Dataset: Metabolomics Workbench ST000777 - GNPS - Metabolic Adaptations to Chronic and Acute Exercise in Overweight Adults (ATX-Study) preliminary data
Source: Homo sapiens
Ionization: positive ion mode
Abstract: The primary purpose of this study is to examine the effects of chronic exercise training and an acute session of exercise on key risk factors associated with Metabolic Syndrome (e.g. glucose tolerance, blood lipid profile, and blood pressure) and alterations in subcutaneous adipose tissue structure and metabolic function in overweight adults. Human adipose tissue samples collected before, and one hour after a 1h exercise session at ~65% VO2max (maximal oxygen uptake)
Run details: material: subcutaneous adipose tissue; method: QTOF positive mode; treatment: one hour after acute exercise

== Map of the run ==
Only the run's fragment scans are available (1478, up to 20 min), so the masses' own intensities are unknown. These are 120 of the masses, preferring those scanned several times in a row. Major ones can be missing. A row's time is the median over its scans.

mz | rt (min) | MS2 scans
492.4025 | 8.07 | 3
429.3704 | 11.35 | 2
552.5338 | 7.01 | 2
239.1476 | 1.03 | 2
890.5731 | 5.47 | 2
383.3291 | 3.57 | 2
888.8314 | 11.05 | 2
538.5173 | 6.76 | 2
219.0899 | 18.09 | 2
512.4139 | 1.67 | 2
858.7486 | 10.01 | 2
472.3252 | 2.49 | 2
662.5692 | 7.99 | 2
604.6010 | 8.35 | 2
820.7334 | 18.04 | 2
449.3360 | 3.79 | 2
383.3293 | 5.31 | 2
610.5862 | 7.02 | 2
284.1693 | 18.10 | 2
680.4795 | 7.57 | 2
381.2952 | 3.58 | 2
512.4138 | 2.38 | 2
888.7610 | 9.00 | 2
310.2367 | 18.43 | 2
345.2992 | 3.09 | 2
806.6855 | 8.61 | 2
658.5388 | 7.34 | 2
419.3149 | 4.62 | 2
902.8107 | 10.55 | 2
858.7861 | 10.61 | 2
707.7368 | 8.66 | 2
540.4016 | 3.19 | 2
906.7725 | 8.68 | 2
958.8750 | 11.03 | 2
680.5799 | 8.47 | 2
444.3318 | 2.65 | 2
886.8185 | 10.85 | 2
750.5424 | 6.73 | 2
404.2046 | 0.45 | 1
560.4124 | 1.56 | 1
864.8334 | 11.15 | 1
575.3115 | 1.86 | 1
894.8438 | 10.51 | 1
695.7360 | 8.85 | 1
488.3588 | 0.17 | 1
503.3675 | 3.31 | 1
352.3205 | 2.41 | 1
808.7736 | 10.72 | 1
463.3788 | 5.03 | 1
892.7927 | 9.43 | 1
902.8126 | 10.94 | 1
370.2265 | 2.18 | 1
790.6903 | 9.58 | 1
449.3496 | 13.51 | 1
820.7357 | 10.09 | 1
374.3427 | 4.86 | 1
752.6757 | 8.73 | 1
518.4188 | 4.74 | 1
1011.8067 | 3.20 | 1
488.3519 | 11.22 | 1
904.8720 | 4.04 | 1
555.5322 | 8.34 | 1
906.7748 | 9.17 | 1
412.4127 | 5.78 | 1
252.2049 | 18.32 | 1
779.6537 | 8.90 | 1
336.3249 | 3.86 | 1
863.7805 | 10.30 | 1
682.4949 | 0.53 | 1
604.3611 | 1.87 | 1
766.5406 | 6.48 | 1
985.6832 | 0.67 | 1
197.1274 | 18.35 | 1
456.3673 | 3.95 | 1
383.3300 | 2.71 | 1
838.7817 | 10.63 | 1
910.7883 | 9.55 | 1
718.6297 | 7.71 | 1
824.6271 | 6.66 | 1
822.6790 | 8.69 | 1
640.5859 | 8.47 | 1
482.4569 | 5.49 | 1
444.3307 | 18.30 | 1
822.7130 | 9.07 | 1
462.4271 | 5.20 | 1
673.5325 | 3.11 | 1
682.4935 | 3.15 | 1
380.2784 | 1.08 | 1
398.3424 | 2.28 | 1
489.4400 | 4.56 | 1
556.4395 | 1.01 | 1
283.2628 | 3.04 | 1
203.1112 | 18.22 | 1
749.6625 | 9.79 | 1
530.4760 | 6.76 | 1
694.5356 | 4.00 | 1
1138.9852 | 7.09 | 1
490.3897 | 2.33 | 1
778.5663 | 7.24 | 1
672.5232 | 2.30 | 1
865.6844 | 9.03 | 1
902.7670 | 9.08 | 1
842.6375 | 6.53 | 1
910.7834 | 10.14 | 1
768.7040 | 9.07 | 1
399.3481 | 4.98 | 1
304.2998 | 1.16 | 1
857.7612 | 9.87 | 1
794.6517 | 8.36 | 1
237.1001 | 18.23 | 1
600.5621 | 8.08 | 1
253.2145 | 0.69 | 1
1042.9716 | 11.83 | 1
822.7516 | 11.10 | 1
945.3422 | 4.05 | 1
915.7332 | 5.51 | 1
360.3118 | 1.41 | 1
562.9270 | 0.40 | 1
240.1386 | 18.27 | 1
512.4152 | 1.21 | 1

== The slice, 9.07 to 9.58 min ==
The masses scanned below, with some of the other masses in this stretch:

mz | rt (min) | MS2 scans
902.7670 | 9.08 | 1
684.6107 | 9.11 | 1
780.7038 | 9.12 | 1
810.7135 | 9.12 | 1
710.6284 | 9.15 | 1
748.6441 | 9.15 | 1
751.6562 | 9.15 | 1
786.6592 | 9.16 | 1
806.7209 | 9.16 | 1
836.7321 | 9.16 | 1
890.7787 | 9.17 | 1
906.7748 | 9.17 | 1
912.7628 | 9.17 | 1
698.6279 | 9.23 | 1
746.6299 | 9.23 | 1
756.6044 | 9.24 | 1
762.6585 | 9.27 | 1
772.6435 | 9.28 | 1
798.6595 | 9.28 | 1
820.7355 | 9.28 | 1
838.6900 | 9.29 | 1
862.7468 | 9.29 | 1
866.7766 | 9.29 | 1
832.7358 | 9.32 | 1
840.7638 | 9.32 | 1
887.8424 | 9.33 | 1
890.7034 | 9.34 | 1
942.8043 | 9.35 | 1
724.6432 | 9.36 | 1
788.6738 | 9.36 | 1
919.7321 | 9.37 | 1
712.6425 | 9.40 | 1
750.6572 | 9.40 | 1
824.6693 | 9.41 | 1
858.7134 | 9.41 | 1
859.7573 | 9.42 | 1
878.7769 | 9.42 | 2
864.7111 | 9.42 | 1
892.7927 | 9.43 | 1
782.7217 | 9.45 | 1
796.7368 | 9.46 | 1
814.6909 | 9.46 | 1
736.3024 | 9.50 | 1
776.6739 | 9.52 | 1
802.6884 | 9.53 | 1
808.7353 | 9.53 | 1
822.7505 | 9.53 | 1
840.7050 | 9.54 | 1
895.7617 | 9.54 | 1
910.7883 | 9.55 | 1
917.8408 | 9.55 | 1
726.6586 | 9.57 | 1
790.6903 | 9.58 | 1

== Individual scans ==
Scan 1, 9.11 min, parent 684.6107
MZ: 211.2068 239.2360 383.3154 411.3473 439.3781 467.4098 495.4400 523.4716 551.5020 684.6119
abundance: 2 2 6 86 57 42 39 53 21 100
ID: Lipid: TG 38:0 (C41H78O6, [M+NH4]+). Sum composition; the individual chains are not resolved.
Fragment ions: 383.3154: C23H43O4+; 411.3473: C25H47O4+; 439.3781: C27H51O4+; 467.4098: C29H55O4+; 495.4400: C31H59O4+; 523.4716: C33H63O4+; 551.5020: C35H67O4+; 684.6119: precursor

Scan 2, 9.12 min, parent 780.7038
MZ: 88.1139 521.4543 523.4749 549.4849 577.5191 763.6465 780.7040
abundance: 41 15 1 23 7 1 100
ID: The ion is C48H94NO6+. Estimated probability 0.97. Class: Glycerolipids.
Fragment ions: 521.4543: C33H61O4+; 549.4849: C35H65O4+; 577.5191: C37H69O4+; 780.7040: precursor

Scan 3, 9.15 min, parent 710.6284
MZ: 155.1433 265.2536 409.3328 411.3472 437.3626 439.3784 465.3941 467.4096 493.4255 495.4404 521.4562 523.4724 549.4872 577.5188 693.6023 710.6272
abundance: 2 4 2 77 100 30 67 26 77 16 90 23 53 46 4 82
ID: Lipid: TG 40:1 (C43H80O6, [M+NH4]+).
Fragment ions: 411.3472: C25H47O4+; 437.3626: C27H49O4+; 439.3784: C27H51O4+; 465.3941: C29H53O4+; 467.4096: C29H55O4+; 493.4255: C31H57O4+; 495.4404: C31H59O4+; 521.4562: C33H61O4+; 523.4724: C33H63O4+; 549.4872: C35H65O4+; 577.5188: C37H69O4+; 693.6023: C43H81O6+ loss of NH3; 710.6272: precursor

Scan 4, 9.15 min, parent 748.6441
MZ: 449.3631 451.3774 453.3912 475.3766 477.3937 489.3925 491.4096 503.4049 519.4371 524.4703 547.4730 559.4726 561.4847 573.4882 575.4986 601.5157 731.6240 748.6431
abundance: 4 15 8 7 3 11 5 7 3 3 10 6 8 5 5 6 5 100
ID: The ion is C46H86NO6+. Estimated probability 0.99.
Fragment ions: 449.3631: C28H49O4+; 451.3774: C28H51O4+; 475.3766: C30H51O4+; 477.3937: C30H53O4+; 489.3925: C31H53O4+; 491.4096: C31H55O4+; 524.4703: C32H62NO4+; 547.4730: C35H63O4+; 559.4726: C36H63O4+; 573.4882: C37H65O4+; 748.6431: precursor

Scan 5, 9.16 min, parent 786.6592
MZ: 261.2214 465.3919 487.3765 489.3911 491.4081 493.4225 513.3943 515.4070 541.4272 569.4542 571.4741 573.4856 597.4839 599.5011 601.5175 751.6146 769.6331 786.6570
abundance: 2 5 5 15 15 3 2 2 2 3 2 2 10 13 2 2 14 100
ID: Level 3: TG 46:5 | C49H84O6 | [M+NH4]+.
Fragment ions: 261.2214: C18H29O+; 465.3919: C29H53O4+; 487.3765: C31H51O4+; 491.4081: C31H55O4+; 513.3943: C33H53O4+; 515.4070: C33H55O4+; 541.4272: C35H57O4+; 569.4542: C37H61O4+; 571.4741: C37H63O4+; 573.4856: C37H65O4+; 599.5011: C39H67O4+; 601.5175: C39H69O4+; 769.6331: C49H85O6+ loss of NH3; 786.6570: precursor

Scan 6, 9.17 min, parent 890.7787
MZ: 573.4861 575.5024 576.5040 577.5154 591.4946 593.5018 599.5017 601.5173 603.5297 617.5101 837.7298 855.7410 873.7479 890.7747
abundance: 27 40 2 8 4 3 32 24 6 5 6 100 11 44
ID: Likely formula C55H100O7 ([M+NH4]+, ion C55H104NO7+). Estimated probability 0.98. Class: Glycerolipids.
Fragment ions: 573.4861: C37H65O4+; 575.5024: C37H67O4+; 601.5173: C39H69O4+; 837.7298: C55H97O5+ loss of 2 H2O + NH3; 855.7410: C55H99O6+ loss of H2O + NH3; 890.7747: precursor

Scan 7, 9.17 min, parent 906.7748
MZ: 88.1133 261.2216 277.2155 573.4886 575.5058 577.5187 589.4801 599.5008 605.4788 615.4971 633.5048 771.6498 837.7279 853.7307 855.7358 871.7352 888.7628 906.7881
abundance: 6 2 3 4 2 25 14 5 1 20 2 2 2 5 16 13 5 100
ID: The ion is C55H104NO8+. Estimated probability 1.00.
Fragment ions: 261.2216: C18H29O+; 277.2155: C18H29O2+; 573.4886: C37H65O4+; 575.5058: C37H67O4+; 577.5187: C37H69O4+; 589.4801: C37H65O5+; 605.4788: C37H65O6+; 853.7307: C55H97O6+ loss of 2 H2O + NH3; 855.7358: C54H97NO6+•; 871.7352: C55H99O7+ loss of H2O + NH3; 888.7628: C55H102NO7+ loss of H2O

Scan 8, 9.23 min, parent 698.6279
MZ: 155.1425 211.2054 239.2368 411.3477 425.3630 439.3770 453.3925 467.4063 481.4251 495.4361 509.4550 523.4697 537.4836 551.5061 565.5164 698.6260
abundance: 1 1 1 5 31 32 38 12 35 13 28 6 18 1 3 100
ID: [M+NH4]+ of TG 39:0, C42H80O6 (rule-based lipid annotation). Sum composition; the individual chains are not resolved.
Fragment ions: 411.3477: C25H47O4+; 425.3630: C26H49O4+; 439.3770: C27H51O4+; 453.3925: C28H53O4+; 481.4251: C30H57O4+; 509.4550: C32H61O4+; 523.4697: C33H63O4+; 565.5164: C36H69O4+; 698.6260: precursor

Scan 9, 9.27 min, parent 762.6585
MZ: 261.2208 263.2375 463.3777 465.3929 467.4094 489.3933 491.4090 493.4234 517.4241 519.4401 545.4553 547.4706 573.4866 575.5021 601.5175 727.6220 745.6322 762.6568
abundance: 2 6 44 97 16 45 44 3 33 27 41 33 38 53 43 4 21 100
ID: triacylglycerol; TG 44:3; C47H84O6; [M+NH4]+. Sum composition; the individual chains are not resolved.
Fragment ions: 263.2375: C18H31O+; 463.3777: C29H51O4+; 465.3929: C29H53O4+; 467.4094: C29H55O4+; 489.3933: C31H53O4+; 491.4090: C31H55O4+; 517.4241: C33H57O4+; 519.4401: C33H59O4+; 545.4553: C35H61O4+; 547.4706: C35H63O4+; 573.4866: C37H65O4+; 575.5021: C37H67O4+; 601.5175: C39H69O4+; 727.6220: C47H83O5+ loss of H2O + NH3; 745.6322: C47H85O6+ loss of NH3; 762.6568: precursor

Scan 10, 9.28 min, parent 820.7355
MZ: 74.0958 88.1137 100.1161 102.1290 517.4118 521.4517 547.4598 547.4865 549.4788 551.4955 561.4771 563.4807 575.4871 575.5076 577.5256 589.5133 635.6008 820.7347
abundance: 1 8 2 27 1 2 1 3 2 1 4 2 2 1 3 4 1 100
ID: Ion formula probably C51H98NO6+.

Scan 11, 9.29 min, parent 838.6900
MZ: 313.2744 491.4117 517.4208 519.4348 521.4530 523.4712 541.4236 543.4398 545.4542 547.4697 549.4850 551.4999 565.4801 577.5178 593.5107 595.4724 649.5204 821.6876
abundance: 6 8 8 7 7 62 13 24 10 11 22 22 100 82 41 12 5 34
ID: Ion formula probably C53H92NO6+. Estimated probability 0.87.
Fragment ions: 313.2744: C19H37O3+; 491.4117: C31H55O4+; 523.4712: C33H63O4+; 541.4236: C35H57O4+; 543.4398: C35H59O4+; 545.4542: C35H61O4+; 547.4697: C35H63O4+; 549.4850: C35H65O4+; 565.4801: C35H65O5+; 577.5178: C37H69O4+; 595.4724: C39H63O4+; 649.5204: C43H69O4+; 821.6876: C53H91NO5+•

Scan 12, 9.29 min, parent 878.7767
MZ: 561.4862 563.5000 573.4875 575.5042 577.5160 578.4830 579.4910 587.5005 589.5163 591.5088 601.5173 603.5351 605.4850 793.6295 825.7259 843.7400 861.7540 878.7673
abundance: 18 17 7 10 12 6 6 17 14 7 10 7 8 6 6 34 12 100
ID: Neutral losses: NH3 to 861.7540, H2O + NH3 to 843.7400. No formula scored well. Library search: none.

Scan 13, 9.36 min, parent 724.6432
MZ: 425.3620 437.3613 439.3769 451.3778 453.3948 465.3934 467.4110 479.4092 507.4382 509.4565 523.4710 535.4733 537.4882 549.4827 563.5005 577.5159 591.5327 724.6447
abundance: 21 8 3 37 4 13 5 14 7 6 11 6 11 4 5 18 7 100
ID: Level 3: TG 41:1 | C44H82O6 | [M+NH4]+.
Fragment ions: 425.3620: C26H49O4+; 437.3613: C27H49O4+; 439.3769: C27H51O4+; 451.3778: C28H51O4+; 453.3948: C28H53O4+; 465.3934: C29H53O4+; 467.4110: C29H55O4+; 479.4092: C30H55O4+; 507.4382: C32H59O4+; 509.4565: C32H61O4+; 523.4710: C33H63O4+; 535.4733: C34H63O4+; 537.4882: C34H65O4+; 563.5005: C36H67O4+; 591.5327: C38H71O4+; 724.6447: precursor

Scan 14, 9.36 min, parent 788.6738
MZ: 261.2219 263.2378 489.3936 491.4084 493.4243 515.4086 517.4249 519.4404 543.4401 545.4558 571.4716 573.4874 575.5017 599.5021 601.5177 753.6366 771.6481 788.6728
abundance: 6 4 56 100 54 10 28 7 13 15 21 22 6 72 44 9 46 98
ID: [M+NH4]+ of TG 46:4, C49H86O6 (rule-based lipid annotation).
Fragment ions: 261.2219: C18H29O+; 263.2378: C18H31O+; 489.3936: C31H53O4+; 491.4084: C31H55O4+; 493.4243: C31H57O4+; 515.4086: C33H55O4+; 517.4249: C33H57O4+; 519.4404: C33H59O4+; 543.4401: C35H59O4+; 545.4558: C35H61O4+; 571.4716: C37H63O4+; 573.4874: C37H65O4+; 575.5017: C37H67O4+; 599.5021: C39H67O4+; 601.5177: C39H69O4+; 753.6366: C49H85O5+ loss of H2O + NH3; 771.6481: C49H87O6+ loss of NH3; 788.6728: precursor

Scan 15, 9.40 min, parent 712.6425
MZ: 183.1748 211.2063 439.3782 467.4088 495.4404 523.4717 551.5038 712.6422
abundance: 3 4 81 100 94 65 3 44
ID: Level 3: TG 40:0 | C43H82O6 | [M+NH4]+. Only the total of carbons and double bonds is known.
Fragment ions: 439.3782: C27H51O4+; 467.4088: C29H55O4+; 495.4404: C31H59O4+; 523.4717: C33H63O4+; 712.6422: precursor

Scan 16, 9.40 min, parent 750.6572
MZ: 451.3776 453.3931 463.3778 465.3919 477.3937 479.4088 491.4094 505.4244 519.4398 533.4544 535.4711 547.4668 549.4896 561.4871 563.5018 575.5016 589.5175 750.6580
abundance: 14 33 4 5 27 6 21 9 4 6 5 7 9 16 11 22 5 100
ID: triacylglycerol; TG 43:2; C46H84O6; [M+NH4]+. Only the total of carbons and double bonds is known.
Fragment ions: 451.3776: C28H51O4+; 453.3931: C28H53O4+; 463.3778: C29H51O4+; 465.3919: C29H53O4+; 477.3937: C30H53O4+; 479.4088: C30H55O4+; 491.4094: C31H55O4+; 505.4244: C32H57O4+; 519.4398: C33H59O4+; 533.4544: C34H61O4+; 535.4711: C34H63O4+; 549.4896: C35H65O4+; 561.4871: C36H65O4+; 563.5018: C36H67O4+; 575.5016: C37H67O4+; 589.5175: C38H69O4+; 750.6580: precursor

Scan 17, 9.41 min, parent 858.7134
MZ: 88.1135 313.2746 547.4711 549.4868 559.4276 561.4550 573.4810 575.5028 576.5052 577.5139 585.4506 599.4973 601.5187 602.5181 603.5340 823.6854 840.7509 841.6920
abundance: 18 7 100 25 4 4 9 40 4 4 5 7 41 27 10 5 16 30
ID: Ion formula probably C53H96NO7+. Estimated probability 0.70.
Fragment ions: 313.2746: C19H37O3+; 547.4711: C35H63O4+; 549.4868: C35H65O4+; 575.5028: C37H67O4+; 585.4506: C37H61O5+; 601.5187: C39H69O4+; 603.5340: C39H71O4+; 823.6854: C53H91O6+ loss of H2O + NH3; 841.6920: C53H93O7+ loss of NH3

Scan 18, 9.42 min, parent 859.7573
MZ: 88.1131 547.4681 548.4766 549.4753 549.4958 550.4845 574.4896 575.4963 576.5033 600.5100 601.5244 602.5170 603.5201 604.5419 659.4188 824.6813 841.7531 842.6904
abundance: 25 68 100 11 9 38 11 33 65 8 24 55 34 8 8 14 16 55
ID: Ion formula probably C54H100NO6+. The selected precursor is its M+1 isotope peak.

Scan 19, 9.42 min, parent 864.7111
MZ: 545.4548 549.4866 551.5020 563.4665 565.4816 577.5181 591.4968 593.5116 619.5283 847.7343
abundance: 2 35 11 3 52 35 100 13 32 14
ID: Ion formula probably C55H94NO6+.
Fragment ions: 549.4866: C35H65O4+; 551.5020: C35H67O4+; 565.4816: C35H65O5+; 577.5181: C37H69O4+; 591.4968: C37H67O5+; 593.5116: C37H69O5+; 619.5283: C39H71O5+

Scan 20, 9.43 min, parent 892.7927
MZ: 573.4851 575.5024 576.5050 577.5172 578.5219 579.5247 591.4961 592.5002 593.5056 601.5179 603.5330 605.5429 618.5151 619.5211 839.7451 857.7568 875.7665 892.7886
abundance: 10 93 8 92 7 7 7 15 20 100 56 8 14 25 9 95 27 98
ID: TG 52:2;O, C55H102O7, [M+NH4]+ (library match). Only the total of carbons and double bonds is known.
Fragment ions: 575.5024: C37H67O4+; 577.5172: C37H69O4+; 591.4961: C37H67O5+; 839.7451: C55H99O5+ loss of 2 H2O + NH3; 857.7568: C55H101O6+ loss of H2O + NH3; 892.7886: precursor

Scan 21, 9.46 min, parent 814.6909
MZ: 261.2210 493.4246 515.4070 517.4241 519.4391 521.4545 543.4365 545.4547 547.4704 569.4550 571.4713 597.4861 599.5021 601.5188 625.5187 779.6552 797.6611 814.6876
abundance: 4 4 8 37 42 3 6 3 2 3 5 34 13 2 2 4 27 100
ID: Level 3: TG 48:5 | C51H88O6 | [M+NH4]+.
Fragment ions: 261.2210: C18H29O+; 493.4246: C31H57O4+; 515.4070: C33H55O4+; 517.4241: C33H57O4+; 519.4391: C33H59O4+; 521.4545: C33H61O4+; 545.4547: C35H61O4+; 547.4704: C35H63O4+; 569.4550: C37H61O4+; 571.4713: C37H63O4+; 597.4861: C39H65O4+; 599.5021: C39H67O4+; 601.5188: C39H69O4+; 625.5187: C41H69O4+; 779.6552: C51H87O5+ loss of H2O + NH3; 814.6876: precursor

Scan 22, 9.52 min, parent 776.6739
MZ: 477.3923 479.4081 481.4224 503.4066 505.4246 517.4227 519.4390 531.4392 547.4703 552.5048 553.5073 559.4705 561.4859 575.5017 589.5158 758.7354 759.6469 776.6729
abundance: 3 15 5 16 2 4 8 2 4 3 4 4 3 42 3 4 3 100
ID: triacylglycerol; TG 45:3; C48H86O6; [M+NH4]+.
Fragment ions: 477.3923: C30H53O4+; 479.4081: C30H55O4+; 505.4246: C32H57O4+; 517.4227: C33H57O4+; 519.4390: C33H59O4+; 531.4392: C34H59O4+; 547.4703: C35H63O4+; 559.4705: C36H63O4+; 561.4859: C36H65O4+; 575.5017: C37H67O4+; 759.6469: C48H87O6+ loss of NH3; 776.6729: precursor

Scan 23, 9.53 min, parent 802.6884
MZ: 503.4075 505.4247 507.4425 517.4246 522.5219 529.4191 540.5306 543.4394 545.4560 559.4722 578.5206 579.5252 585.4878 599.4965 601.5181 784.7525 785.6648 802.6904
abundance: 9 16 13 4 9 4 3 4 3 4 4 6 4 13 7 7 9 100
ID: The ion is C50H92NO6+. Estimated probability 0.99.
Fragment ions: 503.4075: C32H55O4+; 505.4247: C32H57O4+; 507.4425: C32H59O4+; 517.4246: C33H57O4+; 522.5219: C34H68NO2+; 543.4394: C35H59O4+; 545.4560: C35H61O4+; 559.4722: C36H63O4+; 585.4878: C38H65O4+; 601.5181: C39H69O4+; 785.6648: C50H89O6+ loss of NH3; 802.6904: precursor

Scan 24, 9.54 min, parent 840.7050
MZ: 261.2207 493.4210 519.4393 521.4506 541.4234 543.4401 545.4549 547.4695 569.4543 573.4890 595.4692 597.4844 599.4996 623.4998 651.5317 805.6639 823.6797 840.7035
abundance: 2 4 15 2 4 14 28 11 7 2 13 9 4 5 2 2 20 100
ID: Lipid: TG 50:6 (C53H90O6, [M+NH4]+).
Fragment ions: 261.2207: C18H29O+; 519.4393: C33H59O4+; 541.4234: C35H57O4+; 543.4401: C35H59O4+; 545.4549: C35H61O4+; 547.4695: C35H63O4+; 569.4543: C37H61O4+; 573.4890: C37H65O4+; 595.4692: C39H63O4+; 651.5317: C43H71O4+; 823.6797: C53H91O6+ loss of NH3; 840.7035: precursor

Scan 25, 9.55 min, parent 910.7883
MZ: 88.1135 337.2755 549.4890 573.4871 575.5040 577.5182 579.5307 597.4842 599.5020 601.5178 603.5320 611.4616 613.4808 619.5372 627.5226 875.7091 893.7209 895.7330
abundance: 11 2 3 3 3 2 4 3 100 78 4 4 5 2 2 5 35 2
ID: Likely formula C58H100O6 ([M+NH4]+, ion C58H104NO6+). Estimated probability 0.77. Class: Glycerolipids.
Fragment ions: 599.5020: C39H67O4+; 601.5178: C39H69O4+; 613.4808: C39H65O5+

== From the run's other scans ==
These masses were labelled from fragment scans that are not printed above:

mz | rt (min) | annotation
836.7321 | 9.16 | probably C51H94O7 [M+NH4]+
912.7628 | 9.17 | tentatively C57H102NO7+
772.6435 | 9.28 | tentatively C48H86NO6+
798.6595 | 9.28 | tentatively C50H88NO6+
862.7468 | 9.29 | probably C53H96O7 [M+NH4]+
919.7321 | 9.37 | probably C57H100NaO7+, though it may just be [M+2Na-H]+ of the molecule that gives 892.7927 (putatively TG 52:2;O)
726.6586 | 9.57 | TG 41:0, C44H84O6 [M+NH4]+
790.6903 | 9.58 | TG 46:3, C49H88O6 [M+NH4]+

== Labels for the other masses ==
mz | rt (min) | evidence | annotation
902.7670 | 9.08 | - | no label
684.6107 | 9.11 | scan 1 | TG 38:0, C41H78O6 [M+NH4]+
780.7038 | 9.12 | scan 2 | C48H94NO6+
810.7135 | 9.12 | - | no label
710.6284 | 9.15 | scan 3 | TG 40:1, C43H80O6 [M+NH4]+
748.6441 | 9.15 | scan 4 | C46H86NO6+
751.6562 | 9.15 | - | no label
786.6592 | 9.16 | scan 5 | TG 46:5, C49H84O6 [M+NH4]+
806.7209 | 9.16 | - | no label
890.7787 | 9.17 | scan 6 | probably C55H100O7 [M+NH4]+
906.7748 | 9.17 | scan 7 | C55H104NO8+
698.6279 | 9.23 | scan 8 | TG 39:0, C42H80O6 [M+NH4]+
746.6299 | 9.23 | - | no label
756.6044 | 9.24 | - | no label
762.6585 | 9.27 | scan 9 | TG 44:3, C47H84O6 [M+NH4]+
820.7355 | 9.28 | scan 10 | tentatively C51H98NO6+
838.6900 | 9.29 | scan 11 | tentatively C53H92NO6+
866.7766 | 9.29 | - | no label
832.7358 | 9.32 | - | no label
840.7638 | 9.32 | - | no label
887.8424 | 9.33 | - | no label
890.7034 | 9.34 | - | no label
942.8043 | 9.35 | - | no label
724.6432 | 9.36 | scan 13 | TG 41:1, C44H82O6 [M+NH4]+
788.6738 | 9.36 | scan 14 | TG 46:4, C49H86O6 [M+NH4]+
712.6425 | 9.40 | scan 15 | TG 40:0, C43H82O6 [M+NH4]+
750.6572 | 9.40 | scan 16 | TG 43:2, C46H84O6 [M+NH4]+
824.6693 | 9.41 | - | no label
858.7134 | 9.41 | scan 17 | tentatively C53H96NO7+
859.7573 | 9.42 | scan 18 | perhaps an isotope peak of C54H100NO6+
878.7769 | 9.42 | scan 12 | no label
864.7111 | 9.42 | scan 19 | tentatively C55H94NO6+
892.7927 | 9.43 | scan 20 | putatively TG 52:2;O, C55H102O7 [M+NH4]+
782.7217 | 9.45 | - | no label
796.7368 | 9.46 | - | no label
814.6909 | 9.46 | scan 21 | TG 48:5, C51H88O6 [M+NH4]+
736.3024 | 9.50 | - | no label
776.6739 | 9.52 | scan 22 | TG 45:3, C48H86O6 [M+NH4]+
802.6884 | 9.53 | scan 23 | C50H92NO6+
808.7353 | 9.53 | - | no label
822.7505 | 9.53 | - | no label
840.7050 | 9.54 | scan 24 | TG 50:6, C53H90O6 [M+NH4]+
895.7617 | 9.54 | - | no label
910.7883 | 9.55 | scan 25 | probably C58H100O6 [M+NH4]+
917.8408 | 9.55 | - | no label